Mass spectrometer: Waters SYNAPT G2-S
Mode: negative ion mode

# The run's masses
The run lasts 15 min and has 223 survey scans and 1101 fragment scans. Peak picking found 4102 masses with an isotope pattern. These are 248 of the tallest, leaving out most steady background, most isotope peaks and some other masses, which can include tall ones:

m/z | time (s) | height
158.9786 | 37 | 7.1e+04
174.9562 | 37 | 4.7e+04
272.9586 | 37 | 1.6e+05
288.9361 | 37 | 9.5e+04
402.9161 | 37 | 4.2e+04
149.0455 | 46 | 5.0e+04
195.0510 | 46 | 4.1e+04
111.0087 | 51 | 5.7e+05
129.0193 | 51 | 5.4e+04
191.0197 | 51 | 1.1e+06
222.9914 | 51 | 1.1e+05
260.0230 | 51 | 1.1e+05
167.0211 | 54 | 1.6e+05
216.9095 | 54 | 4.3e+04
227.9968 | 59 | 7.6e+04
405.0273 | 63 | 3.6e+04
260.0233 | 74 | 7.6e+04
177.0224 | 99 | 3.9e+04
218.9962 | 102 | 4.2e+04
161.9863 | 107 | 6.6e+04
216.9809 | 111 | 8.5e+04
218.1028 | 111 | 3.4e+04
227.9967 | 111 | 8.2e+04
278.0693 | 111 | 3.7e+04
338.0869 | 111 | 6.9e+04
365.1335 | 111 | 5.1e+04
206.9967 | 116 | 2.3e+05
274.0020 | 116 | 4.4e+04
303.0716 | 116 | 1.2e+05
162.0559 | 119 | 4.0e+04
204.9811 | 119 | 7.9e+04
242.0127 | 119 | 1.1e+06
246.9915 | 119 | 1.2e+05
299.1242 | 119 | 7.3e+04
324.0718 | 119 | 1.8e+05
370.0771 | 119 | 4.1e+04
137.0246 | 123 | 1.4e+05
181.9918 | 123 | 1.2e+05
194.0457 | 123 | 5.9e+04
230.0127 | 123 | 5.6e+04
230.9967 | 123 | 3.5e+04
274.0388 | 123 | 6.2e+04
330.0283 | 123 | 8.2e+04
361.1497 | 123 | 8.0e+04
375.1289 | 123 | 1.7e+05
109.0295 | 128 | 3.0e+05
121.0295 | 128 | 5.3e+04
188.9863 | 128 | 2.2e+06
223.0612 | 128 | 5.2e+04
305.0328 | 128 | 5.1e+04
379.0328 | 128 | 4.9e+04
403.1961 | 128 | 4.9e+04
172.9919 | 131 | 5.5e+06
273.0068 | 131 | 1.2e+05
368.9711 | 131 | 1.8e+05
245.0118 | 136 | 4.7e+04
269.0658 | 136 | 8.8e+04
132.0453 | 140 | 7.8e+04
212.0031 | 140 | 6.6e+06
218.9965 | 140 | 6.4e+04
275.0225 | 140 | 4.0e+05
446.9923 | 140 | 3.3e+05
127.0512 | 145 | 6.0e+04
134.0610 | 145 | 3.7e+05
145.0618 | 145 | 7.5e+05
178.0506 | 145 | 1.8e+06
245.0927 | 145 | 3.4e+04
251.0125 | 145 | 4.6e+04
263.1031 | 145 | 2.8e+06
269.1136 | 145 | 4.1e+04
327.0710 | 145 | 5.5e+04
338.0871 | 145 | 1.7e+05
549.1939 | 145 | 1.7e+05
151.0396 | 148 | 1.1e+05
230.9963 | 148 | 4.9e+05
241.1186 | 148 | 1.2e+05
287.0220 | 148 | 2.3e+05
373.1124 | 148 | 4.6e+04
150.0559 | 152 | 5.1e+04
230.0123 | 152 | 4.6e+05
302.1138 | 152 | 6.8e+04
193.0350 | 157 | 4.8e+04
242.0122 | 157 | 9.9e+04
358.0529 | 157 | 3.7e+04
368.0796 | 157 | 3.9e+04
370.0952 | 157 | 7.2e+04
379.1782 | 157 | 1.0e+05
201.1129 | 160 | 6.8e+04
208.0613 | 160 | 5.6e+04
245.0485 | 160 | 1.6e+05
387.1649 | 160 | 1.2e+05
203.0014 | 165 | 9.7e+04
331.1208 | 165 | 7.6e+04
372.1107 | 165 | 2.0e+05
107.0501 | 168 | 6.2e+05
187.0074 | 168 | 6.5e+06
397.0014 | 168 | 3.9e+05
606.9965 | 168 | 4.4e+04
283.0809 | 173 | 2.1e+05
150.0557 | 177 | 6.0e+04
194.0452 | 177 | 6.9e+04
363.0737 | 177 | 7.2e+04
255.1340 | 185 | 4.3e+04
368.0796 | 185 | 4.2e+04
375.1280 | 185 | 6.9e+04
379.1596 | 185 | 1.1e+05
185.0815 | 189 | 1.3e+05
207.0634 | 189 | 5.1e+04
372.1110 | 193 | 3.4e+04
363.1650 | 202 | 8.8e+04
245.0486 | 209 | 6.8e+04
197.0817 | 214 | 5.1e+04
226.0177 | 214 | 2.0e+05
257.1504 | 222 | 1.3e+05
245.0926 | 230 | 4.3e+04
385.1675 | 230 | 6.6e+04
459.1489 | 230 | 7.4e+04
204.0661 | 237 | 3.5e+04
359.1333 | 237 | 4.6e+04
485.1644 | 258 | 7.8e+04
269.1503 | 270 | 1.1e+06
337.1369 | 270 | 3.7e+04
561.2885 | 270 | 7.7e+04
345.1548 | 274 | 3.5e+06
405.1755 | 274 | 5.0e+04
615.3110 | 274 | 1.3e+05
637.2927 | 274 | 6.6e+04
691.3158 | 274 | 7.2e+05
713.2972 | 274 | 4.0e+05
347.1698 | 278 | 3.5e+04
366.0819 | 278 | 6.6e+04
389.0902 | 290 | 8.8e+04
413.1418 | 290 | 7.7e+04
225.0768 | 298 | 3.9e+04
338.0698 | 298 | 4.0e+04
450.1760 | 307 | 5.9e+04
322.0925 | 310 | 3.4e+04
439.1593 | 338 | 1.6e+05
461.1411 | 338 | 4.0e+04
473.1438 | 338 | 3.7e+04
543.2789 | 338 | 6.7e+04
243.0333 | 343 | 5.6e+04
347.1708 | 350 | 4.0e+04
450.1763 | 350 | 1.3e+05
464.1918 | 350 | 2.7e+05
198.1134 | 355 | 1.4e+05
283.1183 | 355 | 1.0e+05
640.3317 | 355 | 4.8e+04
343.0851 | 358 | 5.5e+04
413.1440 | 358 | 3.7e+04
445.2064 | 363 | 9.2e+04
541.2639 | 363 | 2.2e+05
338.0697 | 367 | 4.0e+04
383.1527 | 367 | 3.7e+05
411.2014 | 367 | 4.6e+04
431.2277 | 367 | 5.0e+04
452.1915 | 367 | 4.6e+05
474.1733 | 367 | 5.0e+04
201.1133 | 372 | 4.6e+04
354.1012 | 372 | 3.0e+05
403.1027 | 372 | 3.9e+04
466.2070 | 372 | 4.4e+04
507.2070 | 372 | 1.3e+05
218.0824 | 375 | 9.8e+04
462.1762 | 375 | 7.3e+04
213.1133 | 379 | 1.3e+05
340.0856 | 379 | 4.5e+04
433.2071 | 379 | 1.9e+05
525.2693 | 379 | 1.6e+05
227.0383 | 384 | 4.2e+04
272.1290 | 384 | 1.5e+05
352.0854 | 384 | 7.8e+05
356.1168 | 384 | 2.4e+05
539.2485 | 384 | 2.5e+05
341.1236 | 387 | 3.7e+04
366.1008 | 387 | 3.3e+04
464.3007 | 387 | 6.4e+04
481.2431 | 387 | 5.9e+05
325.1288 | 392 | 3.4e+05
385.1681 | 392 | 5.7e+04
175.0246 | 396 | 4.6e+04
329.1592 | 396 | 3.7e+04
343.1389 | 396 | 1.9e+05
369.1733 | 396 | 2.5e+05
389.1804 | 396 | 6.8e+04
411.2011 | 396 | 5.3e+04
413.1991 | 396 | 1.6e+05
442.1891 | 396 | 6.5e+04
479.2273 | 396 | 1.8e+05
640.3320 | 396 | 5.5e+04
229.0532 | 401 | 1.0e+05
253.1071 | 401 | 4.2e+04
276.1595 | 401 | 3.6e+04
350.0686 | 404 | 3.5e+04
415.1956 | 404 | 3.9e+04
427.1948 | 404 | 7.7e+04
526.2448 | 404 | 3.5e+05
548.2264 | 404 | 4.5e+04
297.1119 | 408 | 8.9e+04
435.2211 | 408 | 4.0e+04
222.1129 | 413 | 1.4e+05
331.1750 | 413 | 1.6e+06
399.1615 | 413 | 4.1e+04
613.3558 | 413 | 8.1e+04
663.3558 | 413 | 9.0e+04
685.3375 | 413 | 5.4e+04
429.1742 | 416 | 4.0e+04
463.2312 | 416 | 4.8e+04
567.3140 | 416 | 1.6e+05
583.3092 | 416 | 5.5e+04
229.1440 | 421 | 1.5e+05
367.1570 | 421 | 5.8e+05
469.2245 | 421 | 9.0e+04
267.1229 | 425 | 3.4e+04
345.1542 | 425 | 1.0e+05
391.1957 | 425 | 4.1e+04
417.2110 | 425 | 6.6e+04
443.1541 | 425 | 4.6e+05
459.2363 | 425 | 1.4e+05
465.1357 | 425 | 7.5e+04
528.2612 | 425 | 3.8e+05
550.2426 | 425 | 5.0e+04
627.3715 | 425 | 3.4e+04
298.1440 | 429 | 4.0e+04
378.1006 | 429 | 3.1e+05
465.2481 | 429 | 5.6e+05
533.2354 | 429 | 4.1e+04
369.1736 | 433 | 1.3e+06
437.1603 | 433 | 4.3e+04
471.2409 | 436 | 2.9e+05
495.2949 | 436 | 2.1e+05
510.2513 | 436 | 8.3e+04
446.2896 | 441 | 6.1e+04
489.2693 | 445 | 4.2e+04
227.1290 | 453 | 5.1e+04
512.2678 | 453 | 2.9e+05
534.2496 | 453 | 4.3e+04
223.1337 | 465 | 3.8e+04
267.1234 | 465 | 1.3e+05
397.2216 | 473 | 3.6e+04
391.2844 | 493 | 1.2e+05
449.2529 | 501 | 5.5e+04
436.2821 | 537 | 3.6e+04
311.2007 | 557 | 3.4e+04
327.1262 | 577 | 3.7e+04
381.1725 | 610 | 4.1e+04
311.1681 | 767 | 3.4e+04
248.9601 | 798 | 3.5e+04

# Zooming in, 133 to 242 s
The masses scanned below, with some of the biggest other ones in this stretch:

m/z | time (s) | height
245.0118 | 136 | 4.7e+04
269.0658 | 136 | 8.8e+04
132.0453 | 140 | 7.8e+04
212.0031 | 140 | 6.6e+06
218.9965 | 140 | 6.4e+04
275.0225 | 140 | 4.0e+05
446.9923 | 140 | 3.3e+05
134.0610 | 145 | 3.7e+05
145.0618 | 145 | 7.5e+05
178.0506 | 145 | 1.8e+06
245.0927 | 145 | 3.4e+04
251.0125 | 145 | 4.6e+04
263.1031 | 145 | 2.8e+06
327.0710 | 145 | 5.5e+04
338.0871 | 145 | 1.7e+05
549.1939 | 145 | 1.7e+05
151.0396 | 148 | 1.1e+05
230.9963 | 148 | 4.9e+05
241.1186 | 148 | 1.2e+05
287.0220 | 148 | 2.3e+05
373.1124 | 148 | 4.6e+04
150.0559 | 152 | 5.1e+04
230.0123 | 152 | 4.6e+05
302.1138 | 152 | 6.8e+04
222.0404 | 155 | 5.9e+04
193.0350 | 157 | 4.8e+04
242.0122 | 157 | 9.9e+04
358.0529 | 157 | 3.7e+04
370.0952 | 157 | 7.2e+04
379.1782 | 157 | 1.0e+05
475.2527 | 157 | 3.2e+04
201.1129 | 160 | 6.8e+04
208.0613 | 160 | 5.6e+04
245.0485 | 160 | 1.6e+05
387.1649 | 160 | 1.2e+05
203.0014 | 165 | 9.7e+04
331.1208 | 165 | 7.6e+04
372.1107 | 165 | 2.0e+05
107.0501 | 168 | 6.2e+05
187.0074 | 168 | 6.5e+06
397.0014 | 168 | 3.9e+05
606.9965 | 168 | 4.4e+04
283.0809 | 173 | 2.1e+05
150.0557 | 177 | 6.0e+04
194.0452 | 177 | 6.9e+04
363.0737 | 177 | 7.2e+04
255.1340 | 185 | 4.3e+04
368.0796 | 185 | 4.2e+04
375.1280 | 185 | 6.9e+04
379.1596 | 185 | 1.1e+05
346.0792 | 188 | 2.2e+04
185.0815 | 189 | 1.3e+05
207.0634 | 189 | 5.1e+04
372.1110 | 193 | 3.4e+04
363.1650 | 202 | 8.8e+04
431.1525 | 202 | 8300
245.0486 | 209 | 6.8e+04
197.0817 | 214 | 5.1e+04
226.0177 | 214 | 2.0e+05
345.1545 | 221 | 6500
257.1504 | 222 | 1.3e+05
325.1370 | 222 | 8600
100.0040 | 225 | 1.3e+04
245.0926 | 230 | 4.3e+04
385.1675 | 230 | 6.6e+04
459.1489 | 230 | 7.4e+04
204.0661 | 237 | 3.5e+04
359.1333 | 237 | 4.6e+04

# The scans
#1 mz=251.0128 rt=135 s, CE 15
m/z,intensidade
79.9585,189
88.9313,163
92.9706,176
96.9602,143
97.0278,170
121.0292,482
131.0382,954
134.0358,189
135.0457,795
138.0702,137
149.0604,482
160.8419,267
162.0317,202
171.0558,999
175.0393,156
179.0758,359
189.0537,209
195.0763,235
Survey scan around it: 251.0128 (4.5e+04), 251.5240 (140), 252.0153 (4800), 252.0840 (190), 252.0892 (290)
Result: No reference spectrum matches. Ranked ion formulas (unconfirmed): C10H7N2O4S-, score 0.62. Top candidate: [M-H]- of C10H8N2O4S. Under C10H7N2O4S-: fragments: 175.0393 C10H7O3-, 171.0558 C10H7N2O-, 135.0457 C8H7O2-, 121.0292 C7H5O2-, 96.9602 HO4S-. Mass differences fit SO3 to 171.0558.

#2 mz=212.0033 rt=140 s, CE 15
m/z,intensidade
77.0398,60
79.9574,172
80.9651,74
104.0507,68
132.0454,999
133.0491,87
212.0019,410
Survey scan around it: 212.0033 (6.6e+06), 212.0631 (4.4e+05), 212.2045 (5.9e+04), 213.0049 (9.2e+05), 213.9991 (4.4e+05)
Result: Ion formula C8H6NO4S-; adduct and structure open. Estimated probability 0.99.
Fragment ions: 212.0019: C8H6NO4S- (precursor) | 132.0454: C8H6NO- loss of SO3 | 104.0507: C7H6N- loss of CO4S | 80.9651: HO3S- loss of C8H5NO | 77.0398: C6H5- loss of C2HNO4S

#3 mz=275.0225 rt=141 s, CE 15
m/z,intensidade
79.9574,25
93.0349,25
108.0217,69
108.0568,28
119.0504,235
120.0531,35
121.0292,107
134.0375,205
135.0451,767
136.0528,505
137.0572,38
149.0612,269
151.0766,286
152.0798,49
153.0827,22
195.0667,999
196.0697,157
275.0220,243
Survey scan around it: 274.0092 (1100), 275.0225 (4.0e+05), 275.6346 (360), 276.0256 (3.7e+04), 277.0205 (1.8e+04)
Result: [M-H]- of C10H12O7S; probably Dihydro-ferulic acid sulfate, COc1cc(CCC(=O)O)ccc1OS(=O)(=O)O or a near isomer. Estimated probability 0.71.
Ranked candidates for C10H12O7S [M-H]-: Dihydro-ferulic acid sulfate, COc1cc(CCC(=O)O)ccc1OS(=O)(=O)O: 24% | COc1ccc(CCC(=O)O)cc1OS(=O)(=O)O: 9% | none of these: 67%
Fragment ions: 275.0220: C10H11O7S- (precursor) | 195.0667: C10H11O4- loss of SO3 | 151.0766: C9H11O2- loss of CO5S | 149.0612: C9H9O2- loss of CH2O5S | 135.0451: C8H7O2- loss of C2H4O5S | 121.0292: C7H5O2- loss of C3H6O5S | 119.0504: C8H7O- loss of C2H4O6S

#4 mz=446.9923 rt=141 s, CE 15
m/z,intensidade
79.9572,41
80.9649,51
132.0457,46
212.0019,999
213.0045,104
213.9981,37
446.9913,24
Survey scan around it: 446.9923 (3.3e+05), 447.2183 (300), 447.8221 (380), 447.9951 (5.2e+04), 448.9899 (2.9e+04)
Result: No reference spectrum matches. Ranked ion formulas (unconfirmed): C13H11N4O10S2-, score 0.11.

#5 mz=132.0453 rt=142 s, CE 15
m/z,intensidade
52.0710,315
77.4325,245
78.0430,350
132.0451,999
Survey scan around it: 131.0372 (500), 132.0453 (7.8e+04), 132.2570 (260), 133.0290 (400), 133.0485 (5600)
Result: Appears at about the same time as scan 2, which has this ion among its fragments, so it may be a piece formed before the scan. From this scan alone: Ion formula C8H6NO-; adduct and structure open. Another ion of the same compound would help confirm this.

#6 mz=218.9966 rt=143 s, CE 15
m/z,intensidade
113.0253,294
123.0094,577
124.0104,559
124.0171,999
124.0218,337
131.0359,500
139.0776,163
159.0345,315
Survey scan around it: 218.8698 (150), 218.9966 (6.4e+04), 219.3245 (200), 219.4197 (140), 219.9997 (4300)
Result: Ion formula C7H7O6S-; adduct and structure open. Estimated probability 0.98. Likely class: Organic sulfuric acids and derivatives. A better scan would help confirm this.
Fragment ions: 131.0359: C5H7O4- loss of C2O2S | 113.0253: C5H5O3- loss of C2H2O3S

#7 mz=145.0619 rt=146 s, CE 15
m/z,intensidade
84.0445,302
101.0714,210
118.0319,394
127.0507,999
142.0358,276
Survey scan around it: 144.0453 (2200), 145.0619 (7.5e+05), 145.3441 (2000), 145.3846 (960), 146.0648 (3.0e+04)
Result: Likely formula C5H10N2O3 ([M-H]-, ion C5H9N2O3-). Estimated probability 0.91.
Ranked candidates for C5H10N2O3 [M-H]-: Isoglutamine, NC(=O)C(N)CCC(=O)O: 18% | Glutamine, NC(=O)CCC(N)C(=O)O: 12% | 5,5-diamino-4-oxopentanoic acid, NC(N)C(=O)CCC(=O)O: 5% | none of these: 65%
Fragment ions: 127.0507: C5H7N2O2- loss of H2O | 101.0714: C4H9N2O- loss of CO2 | 84.0445: C4H6NO- loss of CH3NO2

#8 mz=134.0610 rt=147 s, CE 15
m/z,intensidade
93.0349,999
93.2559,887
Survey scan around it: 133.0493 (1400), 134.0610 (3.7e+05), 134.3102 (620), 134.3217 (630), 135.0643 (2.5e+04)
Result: Best ion formula, uncertain: C8H8NO-. A better scan would help confirm this. Estimated probability 0.75.
Fragment ions: 93.0349: C6H5O- loss of C2H3N

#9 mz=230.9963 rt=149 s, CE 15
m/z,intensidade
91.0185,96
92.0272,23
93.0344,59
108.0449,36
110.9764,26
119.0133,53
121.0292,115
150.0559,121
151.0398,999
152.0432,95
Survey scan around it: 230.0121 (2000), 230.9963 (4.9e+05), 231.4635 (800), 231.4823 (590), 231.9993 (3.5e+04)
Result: Ion formula C8H7O6S-; adduct and structure open. Estimated probability 0.97.
Fragment ions: 151.0398: C8H7O3- loss of SO3 | 121.0292: C7H5O2- loss of CH2O4S | 93.0344: C6H5O- loss of C2H2O5S

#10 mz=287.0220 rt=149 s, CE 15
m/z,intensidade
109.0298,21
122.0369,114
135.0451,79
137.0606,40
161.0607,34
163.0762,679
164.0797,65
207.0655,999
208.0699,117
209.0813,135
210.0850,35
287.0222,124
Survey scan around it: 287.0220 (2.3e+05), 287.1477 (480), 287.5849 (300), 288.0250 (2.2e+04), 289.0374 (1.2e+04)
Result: Likely formula C11H12O7S ([M-H]-, ion C11H11O7S-). Estimated probability 0.84.
Ranked candidates for C11H12O7S [M-H]-: O=C1CCC(Cc2ccc(O)c(OS(=O)(=O)O)c2)O1: 6% | O=C1CCC(Cc2ccc(OS(=O)(=O)O)c(O)c2)O1: 5% | none of these: 89%
Fragment ions: 287.0222: C11H11O7S- (precursor) | 207.0655: C11H11O4- loss of SO3 | 163.0762: C10H11O2- loss of CO5S | 135.0451: C8H7O2- loss of C3H4O5S

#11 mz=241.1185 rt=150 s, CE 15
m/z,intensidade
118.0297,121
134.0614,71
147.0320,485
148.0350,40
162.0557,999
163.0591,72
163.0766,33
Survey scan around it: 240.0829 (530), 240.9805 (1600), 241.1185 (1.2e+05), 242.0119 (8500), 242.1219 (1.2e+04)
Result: Likely formula C11H18N2O4 ([M-H]-, ion C11H17N2O4-). Estimated probability 0.93. Likely class: Carboxylic acids and derivatives. A better scan would help confirm this.
Ranked candidates for C11H18N2O4 [M-H]-: CCC=CCC(=O)NC(CCC(N)=O)C(=O)O (in silico): 11% | none of these: 89%
Fragment ions: 162.0557: C9H8NO2- | 134.0614: C8H8NO- loss of C3H9NO3 | 118.0297: C7H4NO-

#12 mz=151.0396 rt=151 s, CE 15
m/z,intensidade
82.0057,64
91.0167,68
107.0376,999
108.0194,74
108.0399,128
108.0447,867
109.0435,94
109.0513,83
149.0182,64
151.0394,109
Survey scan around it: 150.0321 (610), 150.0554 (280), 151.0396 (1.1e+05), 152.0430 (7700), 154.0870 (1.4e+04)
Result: Elutes with scan 9, whose fragments include this mass, so it may be a piece formed before the scan. Going by this scan only: Ion formula C8H7O3-; adduct and structure open. May be an in-source fragment. Some main peaks are unassigned, so the spectrum may be mixed.

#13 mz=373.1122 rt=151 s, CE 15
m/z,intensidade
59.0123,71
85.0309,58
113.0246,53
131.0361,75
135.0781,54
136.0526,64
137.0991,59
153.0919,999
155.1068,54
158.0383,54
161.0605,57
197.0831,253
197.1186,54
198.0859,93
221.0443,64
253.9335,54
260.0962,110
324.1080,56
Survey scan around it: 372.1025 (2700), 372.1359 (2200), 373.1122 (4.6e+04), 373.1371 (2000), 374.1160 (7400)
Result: Best ion formula, uncertain: C16H21O10-. A better scan would help confirm this. Estimated probability 0.78.
Fragment ions: 221.0443: C11H9O5- loss of C5H12O5 | 197.1186: C11H17O3- loss of C5H4O7 | 197.0831: C10H13O4- loss of C6H8O6 | 161.0605: C10H9O2- | 155.1068: C9H15O2- | 153.0919: C9H13O2- | 131.0361: C5H7O4- | 113.0246: C5H5O3- | 85.0309: C4H5O2-

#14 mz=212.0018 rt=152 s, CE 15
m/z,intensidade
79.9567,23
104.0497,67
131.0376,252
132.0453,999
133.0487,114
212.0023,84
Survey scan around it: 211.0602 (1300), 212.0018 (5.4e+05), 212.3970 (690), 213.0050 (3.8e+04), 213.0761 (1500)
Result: [M-H]- of C8H7NO4S; best candidate, uncertain: Indoxyl sulfate, O=S(=O)(O)Oc1c[nH]c2ccccc12. Estimated probability 0.56.
Ranked candidates for C8H7NO4S [M-H]-: Indoxyl sulfate, O=S(=O)(O)Oc1c[nH]c2ccccc12: 56% | none of these: 44%
Fragment ions: 212.0023: C8H6NO4S- (precursor) | 132.0453: C8H6NO- loss of SO3 | 104.0497: C7H6N- loss of CO4S

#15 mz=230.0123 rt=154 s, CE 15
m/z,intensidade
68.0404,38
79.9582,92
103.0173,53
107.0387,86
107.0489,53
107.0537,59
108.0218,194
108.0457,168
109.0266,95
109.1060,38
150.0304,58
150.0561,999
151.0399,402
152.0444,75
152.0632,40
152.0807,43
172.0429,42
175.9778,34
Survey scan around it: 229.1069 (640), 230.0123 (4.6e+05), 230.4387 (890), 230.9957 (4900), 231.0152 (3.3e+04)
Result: Likely formula C8H9NO5S ([M-H]-, ion C8H8NO5S-). Estimated probability 0.99.
Ranked candidates for C8H9NO5S [M-H]-: Paracetamol sulfate, CC(=O)Nc1ccc(OS(=O)(=O)O)cc1: 32% | 2-Hydroxyacetanilide sulfate, CC(=O)Nc1ccccc1OS(=O)(=O)O: 4% | none of these: 64%
Fragment ions: 151.0399: C8H7O3- loss of HNO2S | 150.0561: C8H8NO2- loss of SO3 | 108.0457: C6H6NO- loss of C2H2O4S | 107.0489: C7H7O- loss of CHNO4S

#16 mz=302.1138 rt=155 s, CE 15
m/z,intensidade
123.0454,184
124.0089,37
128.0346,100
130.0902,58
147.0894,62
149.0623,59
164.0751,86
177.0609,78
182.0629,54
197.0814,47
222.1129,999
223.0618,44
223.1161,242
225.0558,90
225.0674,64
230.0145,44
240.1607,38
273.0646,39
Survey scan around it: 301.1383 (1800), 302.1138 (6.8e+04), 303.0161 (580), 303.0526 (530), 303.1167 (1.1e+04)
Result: Best ion formula, uncertain: C15H16N3O4-. A better scan would help confirm this.

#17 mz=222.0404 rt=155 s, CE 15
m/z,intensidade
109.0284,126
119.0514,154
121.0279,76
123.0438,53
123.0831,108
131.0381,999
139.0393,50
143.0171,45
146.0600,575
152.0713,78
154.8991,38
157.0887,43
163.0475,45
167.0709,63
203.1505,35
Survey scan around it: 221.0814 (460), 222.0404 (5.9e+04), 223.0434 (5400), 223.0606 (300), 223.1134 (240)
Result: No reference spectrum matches. Ranked ion formulas (unconfirmed): C10H8NO5-, score 0.97. Top candidate: [M-H]- of C10H9NO5. Under C10H8NO5-: assigned product ions: 139.0393 C7H7O3-, 119.0514 C8H7O-, 109.0284 C6H5O2-.

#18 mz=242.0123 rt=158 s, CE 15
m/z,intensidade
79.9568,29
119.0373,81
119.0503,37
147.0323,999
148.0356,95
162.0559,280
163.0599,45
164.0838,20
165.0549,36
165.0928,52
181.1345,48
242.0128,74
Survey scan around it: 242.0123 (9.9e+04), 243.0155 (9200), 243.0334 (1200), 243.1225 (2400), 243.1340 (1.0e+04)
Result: Likely formula C9H9NO5S ([M-H]-, ion C9H8NO5S-). Estimated probability 0.99.
Ranked candidates for C9H9NO5S [M-H]-: (6-methoxy-1H-indol-5-yl) hydrogen sulfate, COc1cc2[nH]ccc2cc1OS(=O)(=O)O: 18% | COc1cc(CC#N)ccc1OS(=O)(=O)O (in silico): 3% | none of these: 79%
Fragment ions: 242.0128: C9H8NO5S- (precursor) | 162.0559: C9H8NO2- loss of SO3

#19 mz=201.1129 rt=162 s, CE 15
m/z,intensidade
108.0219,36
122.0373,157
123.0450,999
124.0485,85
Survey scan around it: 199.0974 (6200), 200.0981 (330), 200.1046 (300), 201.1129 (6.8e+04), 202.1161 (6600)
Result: Ion formula C10H17O4-; adduct and structure open. Estimated probability 0.97.
Fragment ions: 123.0450: C7H7O2-

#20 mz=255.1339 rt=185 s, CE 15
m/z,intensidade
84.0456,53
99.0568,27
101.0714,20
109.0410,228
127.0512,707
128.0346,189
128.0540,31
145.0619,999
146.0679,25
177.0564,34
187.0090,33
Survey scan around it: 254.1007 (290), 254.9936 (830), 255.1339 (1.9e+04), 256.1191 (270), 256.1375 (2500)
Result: Likely formula C12H20N2O4 ([M-H]-, ion C12H19N2O4-). Estimated probability 0.97. Likely class: Carboxylic acids and derivatives.
Ranked candidates for C12H20N2O4 [M-H]-: 5-amino-2-(hept-3-enoylamino)-5-oxopentanoic acid, CCCC=CCC(=O)NC(CCC(N)=O)C(=O)O (in silico): 14% | N(2)-[(2E)-3-methylhex-2-enoyl]-glutamine, CCCC(C)=CC(=O)NC(CCC(N)=O)C(=O)O: 11% | none of these: 75%
Fragment ions: 145.0619: C5H9N2O3- loss of C7H10O | 128.0346: C5H6NO3- loss of C7H13NO | 127.0512: C5H7N2O2- loss of C7H12O2 | 109.0410: C5H5N2O- loss of C7H14O3 | 84.0456: C4H6NO- loss of C8H13NO3

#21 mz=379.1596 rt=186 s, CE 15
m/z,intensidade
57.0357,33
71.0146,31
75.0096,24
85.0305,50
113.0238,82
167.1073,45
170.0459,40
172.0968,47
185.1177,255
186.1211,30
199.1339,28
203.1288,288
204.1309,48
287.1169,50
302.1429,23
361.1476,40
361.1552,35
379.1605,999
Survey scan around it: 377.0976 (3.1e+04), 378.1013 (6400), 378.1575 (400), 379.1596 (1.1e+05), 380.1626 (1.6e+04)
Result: Likely formula C16H28O10 ([M-H]-, ion C16H27O10-). Estimated probability 0.91.
Fragment ions: 379.1605: C16H27O10- (precursor) | 361.1476: C16H25O9- loss of H2O | 203.1288: C10H19O4- loss of C6H8O6 | 199.1339: C11H19O3- loss of C5H8O7 | 185.1177: C10H17O3- loss of C6H10O7 | 167.1073: C10H15O2- | 113.0238: C5H5O3- | 85.0305: C4H5O2- | 75.0096: C2H3O3- | 71.0146: C3H3O2- | 57.0357: C3H5O-

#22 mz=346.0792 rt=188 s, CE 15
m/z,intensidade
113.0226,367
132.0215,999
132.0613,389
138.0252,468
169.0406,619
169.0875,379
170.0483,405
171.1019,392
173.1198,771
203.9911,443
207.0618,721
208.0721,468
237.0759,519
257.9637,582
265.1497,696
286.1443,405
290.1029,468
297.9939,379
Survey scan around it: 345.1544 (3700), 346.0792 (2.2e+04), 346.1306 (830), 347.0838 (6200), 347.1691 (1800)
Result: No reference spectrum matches. Formula: undetermined. Mass differences fit C6H8O6 to 170.0483.

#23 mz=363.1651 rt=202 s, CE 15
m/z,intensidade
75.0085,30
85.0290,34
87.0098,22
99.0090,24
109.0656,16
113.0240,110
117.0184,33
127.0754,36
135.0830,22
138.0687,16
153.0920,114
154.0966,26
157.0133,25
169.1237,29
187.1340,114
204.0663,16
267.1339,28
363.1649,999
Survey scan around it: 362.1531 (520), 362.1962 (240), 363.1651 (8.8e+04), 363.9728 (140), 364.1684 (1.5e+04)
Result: Likely formula C16H28O9 ([M-H]-, ion C16H27O9-). Estimated probability 0.95.
Fragment ions: 363.1649: C16H27O9- (precursor) | 187.1340: C10H19O3- loss of C6H8O6 | 169.1237: C10H17O2- loss of C6H10O7 | 157.0133: C6H5O5- | 153.0920: C9H13O2- | 135.0830: C9H11O- | 127.0754: C7H11O2- | 117.0184: C4H5O4- | 113.0240: C5H5O3- | 109.0656: C7H9O- | 99.0090: C4H3O3- | 87.0098: C3H3O3- | 85.0290: C4H5O2- | 75.0085: C2H3O3-

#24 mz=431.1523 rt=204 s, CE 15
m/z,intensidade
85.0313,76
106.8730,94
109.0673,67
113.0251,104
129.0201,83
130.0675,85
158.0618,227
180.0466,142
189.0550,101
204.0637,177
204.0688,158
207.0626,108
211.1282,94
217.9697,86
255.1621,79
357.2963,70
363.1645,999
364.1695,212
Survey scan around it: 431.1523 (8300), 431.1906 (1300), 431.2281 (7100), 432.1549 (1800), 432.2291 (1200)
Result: Comes out with scan 23, and the two masses fit one molecule, C16H28O9, as [M-H]- there and [M-H+HCOONa]- here. So this ion is probably C17H28NaO11-.
Fragment ions: 255.1621: C14H23O4- loss of C3H5NaO7 | 207.0626: C9H12NaO4- | 129.0201: C5H5O4- | 113.0251: C5H5O3- | 109.0673: C7H9O-

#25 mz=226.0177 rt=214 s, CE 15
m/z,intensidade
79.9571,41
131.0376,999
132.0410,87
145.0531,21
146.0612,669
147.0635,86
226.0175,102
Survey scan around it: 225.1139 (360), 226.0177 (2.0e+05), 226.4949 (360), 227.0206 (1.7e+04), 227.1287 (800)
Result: Best ion formula, uncertain: C9H8NO4S-. Estimated probability 0.87.
Fragment ions: 226.0175: C9H8NO4S- (precursor) | 146.0612: C9H8NO- loss of SO3

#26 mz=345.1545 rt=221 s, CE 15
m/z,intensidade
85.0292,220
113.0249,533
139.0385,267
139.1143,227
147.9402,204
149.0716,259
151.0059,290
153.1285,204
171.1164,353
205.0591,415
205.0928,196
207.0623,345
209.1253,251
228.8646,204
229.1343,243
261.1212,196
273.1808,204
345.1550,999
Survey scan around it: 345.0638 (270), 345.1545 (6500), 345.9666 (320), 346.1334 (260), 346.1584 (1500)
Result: Best ion formula, uncertain: C16H25O8-. A better scan would help confirm this. Some main peaks are unassigned, so the spectrum may be mixed.

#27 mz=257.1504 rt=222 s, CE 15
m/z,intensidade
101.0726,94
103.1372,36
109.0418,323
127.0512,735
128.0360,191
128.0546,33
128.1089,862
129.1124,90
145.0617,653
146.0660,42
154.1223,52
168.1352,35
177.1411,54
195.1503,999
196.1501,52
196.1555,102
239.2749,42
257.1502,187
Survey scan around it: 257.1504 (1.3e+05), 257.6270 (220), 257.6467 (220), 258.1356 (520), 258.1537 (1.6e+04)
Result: Likely Gln-C7:0, CCCCCCC(=O)NC(CCC(N)=O)C(=O)O (C12H22N2O4, [M-H]-). Estimated probability 0.74.
Ranked candidates for C12H22N2O4 [M-H]-: Gln-C7:0, CCCCCCC(=O)NC(CCC(N)=O)C(=O)O: 74% | 4-methylhexanoylglutamine, CCC(C)CCC(=O)NC(CCC(N)=O)C(=O)O: 5% | none of these: 21%
Fragment ions: 257.1502: C12H21N2O4- (precursor) | 195.1503: C11H19N2O- loss of CH2O3 | 177.1411: C11H17N2- loss of CH4O4 | 145.0617: C5H9N2O3- (piece *NC(CCC(N)=O)C(=O)O) | 128.1089: C7H14NO- (piece *NC(=O)CCCCCC) | 128.0360: C5H6NO3- (piece *C(CCC(N)=O)C(=O)O) | 127.0512: C5H7N2O2- loss of C7H14O2 | 109.0418: C5H5N2O- loss of C7H16O3 | 101.0726: C4H9N2O- loss of C8H12O3

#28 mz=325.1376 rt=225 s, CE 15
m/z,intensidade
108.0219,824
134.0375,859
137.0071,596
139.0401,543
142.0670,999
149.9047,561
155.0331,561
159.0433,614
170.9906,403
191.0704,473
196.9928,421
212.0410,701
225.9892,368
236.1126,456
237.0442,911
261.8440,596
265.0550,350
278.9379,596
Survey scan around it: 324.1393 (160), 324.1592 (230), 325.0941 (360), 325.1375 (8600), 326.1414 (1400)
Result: Appears at about the same time as scan 27, and together they fit one molecule, C12H22N2O4, as [M-H]- there and [M-H+HCOONa]- here. [M-H+HCOONa]- of C12H22N2O4; best candidate, uncertain: Gln-C7:0, CCCCCCC(=O)NC(CCC(N)=O)C(=O)O. Another ion of the same compound would help confirm this. Estimated probability 0.56.
Fragment ions: 236.1126: C9H18NO6- loss of C4H4NNa | 170.9906: C4H4NaO6- loss of C9H18N2 | 159.0433: C8H8NaO2- loss of C5H14N2O4 | 155.0331: C5H8NaO4- loss of C8H14N2O2 | 142.0670: C10H8N- | 139.0401: C7H7O3- loss of C6H15N2NaO3

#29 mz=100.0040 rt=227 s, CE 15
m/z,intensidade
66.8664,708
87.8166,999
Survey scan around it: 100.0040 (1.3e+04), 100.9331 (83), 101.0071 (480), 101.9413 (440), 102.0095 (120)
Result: Best ion formula, uncertain: C3H2NO3-. A better scan would help confirm this. Some main peaks are unassigned, so the spectrum may be mixed.

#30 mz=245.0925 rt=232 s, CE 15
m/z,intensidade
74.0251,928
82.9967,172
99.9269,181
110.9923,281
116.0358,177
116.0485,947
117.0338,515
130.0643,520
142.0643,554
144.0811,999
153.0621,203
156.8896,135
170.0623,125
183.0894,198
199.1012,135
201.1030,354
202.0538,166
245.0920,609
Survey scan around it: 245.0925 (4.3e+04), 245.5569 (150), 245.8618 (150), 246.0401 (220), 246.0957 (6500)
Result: Likely formula C13H14N2O3 ([M-H]-, ion C13H13N2O3-). Estimated probability 0.94.
Ranked candidates for C13H14N2O3 [M-H]-: 2-[3-(1H-indol-2-yl)propanoylamino]acetic acid, O=C(O)CNC(=O)CCc1cc2ccccc2[nH]1: 42% | O=C(O)C(Cc1c[nH]c2ccccc12)N=CCO: 7% | CC(C(=O)NCC(=O)O)c1c[nH]c2ccccc12 (in silico): 3% | none of these: 48%
Fragment ions: 245.0920: C13H13N2O3- (precursor) | 201.1030: C12H13N2O- loss of CO2 | 170.0623: C11H8NO- loss of C2H5NO2 | 144.0811: C10H10N- loss of C3H3NO3 | 117.0338: C8H5O- loss of C5H8N2O2 | 116.0358: C4H6NO3- loss of C9H7N | 74.0251: C2H4NO2- loss of C11H9NO

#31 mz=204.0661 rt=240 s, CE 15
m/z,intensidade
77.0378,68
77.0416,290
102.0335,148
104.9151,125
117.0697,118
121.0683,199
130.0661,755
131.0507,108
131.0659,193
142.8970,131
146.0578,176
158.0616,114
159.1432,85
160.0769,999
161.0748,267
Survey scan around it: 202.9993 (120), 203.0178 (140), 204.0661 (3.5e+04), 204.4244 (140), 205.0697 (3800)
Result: Ion formula C11H10NO3-; adduct and structure open. Estimated probability 0.97.
Fragment ions: 160.0769: C10H10NO- loss of CO2 | 158.0616: C10H8NO- loss of CH2O2 | 131.0507: C9H7O- loss of C2H3NO2 | 130.0661: C9H8N- loss of C2H2O3 | 117.0697: C9H9- loss of C2HNO3

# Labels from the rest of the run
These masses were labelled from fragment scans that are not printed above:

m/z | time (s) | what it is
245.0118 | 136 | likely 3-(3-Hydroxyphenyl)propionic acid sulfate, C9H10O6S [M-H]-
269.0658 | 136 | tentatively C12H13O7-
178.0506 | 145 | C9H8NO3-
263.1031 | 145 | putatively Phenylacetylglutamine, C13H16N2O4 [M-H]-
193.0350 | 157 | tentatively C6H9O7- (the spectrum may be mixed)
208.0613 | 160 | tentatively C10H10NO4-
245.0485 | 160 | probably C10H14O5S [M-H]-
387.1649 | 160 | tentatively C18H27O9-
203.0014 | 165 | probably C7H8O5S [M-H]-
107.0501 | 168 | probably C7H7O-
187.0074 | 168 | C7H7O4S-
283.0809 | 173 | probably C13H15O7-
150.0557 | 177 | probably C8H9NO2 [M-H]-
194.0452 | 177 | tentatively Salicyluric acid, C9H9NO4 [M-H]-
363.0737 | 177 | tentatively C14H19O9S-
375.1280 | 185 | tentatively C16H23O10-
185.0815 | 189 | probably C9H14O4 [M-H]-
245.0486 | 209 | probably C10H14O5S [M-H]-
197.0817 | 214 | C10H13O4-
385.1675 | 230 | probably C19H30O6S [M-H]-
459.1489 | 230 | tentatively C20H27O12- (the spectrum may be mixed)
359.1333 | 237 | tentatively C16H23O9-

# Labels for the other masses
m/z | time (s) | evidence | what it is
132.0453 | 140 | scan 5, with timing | C8H6NO-, probably an in-source fragment of the molecule that gives 212.0031 (tentatively Indoxyl sulfate)
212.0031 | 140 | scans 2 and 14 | tentatively Indoxyl sulfate, C8H7NO4S [M-H]-
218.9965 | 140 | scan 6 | probably C7H7O6S-
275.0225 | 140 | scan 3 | likely Dihydro-ferulic acid sulfate or an isomer, C10H12O7S [M-H]-
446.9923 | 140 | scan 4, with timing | probably [2M+Na-2H]- of the molecule that gives 212.0031 (tentatively Indoxyl sulfate)
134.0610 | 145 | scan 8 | tentatively C8H8NO-
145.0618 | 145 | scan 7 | probably C5H10N2O3 [M-H]-
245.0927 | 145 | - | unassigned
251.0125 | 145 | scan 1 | unassigned
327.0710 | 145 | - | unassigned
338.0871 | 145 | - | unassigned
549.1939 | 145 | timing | probably [2M+Na-2H]- of the molecule that gives 263.1031 (putatively Phenylacetylglutamine)
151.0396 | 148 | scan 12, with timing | C8H7O3-, probably an in-source fragment of the molecule that gives 230.0123 (C8H9NO5S)
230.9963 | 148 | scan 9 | C8H7O6S-
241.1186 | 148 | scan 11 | probably C11H18N2O4 [M-H]-
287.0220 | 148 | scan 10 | probably C11H12O7S [M-H]-
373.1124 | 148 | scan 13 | tentatively C16H21O10-
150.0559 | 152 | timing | probably an in-source fragment of the molecule that gives 230.0123 (C8H9NO5S)
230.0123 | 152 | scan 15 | probably C8H9NO5S [M-H]-
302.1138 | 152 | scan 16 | tentatively C15H16N3O4-
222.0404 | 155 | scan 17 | unassigned
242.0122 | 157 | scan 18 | probably C9H9NO5S [M-H]-
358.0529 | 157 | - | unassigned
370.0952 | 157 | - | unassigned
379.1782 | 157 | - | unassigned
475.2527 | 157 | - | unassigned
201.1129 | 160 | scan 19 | C10H17O4-
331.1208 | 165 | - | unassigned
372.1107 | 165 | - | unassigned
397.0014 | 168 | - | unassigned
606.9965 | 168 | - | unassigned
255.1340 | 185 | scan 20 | probably C12H20N2O4 [M-H]-
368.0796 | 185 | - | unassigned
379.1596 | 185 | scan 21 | probably C16H28O10 [M-H]-
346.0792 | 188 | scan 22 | unassigned
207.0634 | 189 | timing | probably [M+Na-2H]- of the molecule that gives 185.0815 (C9H14O4)
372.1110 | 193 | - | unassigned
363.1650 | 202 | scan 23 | probably C16H28O9 [M-H]-
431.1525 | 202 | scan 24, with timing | probably [M-H+HCOONa]- of the molecule that gives 363.1650 (C16H28O9)
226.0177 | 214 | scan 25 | tentatively C9H8NO4S-
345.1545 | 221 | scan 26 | tentatively C16H25O8- (the spectrum may be mixed)
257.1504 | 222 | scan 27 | likely Gln-C7:0, C12H22N2O4 [M-H]-
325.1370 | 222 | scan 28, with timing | probably [M-H+HCOONa]- of the molecule that gives 257.1504 (likely Gln-C7:0)
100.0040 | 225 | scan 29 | tentatively C3H2NO3- (the spectrum may be mixed)
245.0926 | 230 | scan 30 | probably C13H14N2O3 [M-H]-
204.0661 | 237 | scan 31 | C11H10NO3-

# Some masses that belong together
- At 140 s, 3 masses probably come from one molecule, tentatively Indoxyl sulfate (C8H7NO4S): 212.0031 [M-H]-, 446.9923 [2M+Na-2H]- and 132.0453 fragment.
- At 145 s, 2 masses probably come from one molecule, putatively Phenylacetylglutamine (C13H16N2O4): 263.1031 [M-H]- and 549.1939 [2M+Na-2H]-.
- At 152 s, 3 masses probably come from one molecule, C8H9NO5S: 230.0123 [M-H]-, 150.0559 fragment and 151.0396 fragment.
- At 189 s, 2 masses probably come from one molecule, C9H14O4: 185.0815 [M-H]- and 207.0634 [M+Na-2H]-.
- At 202 s, 2 masses probably come from one molecule, C16H28O9: 363.1650 [M-H]- and 431.1525 [M-H+HCOONa]-.
- At 222 s, 2 masses probably come from one molecule, likely Gln-C7:0 (C12H22N2O4): 257.1504 [M-H]- and 325.1370 [M-H+HCOONa]-.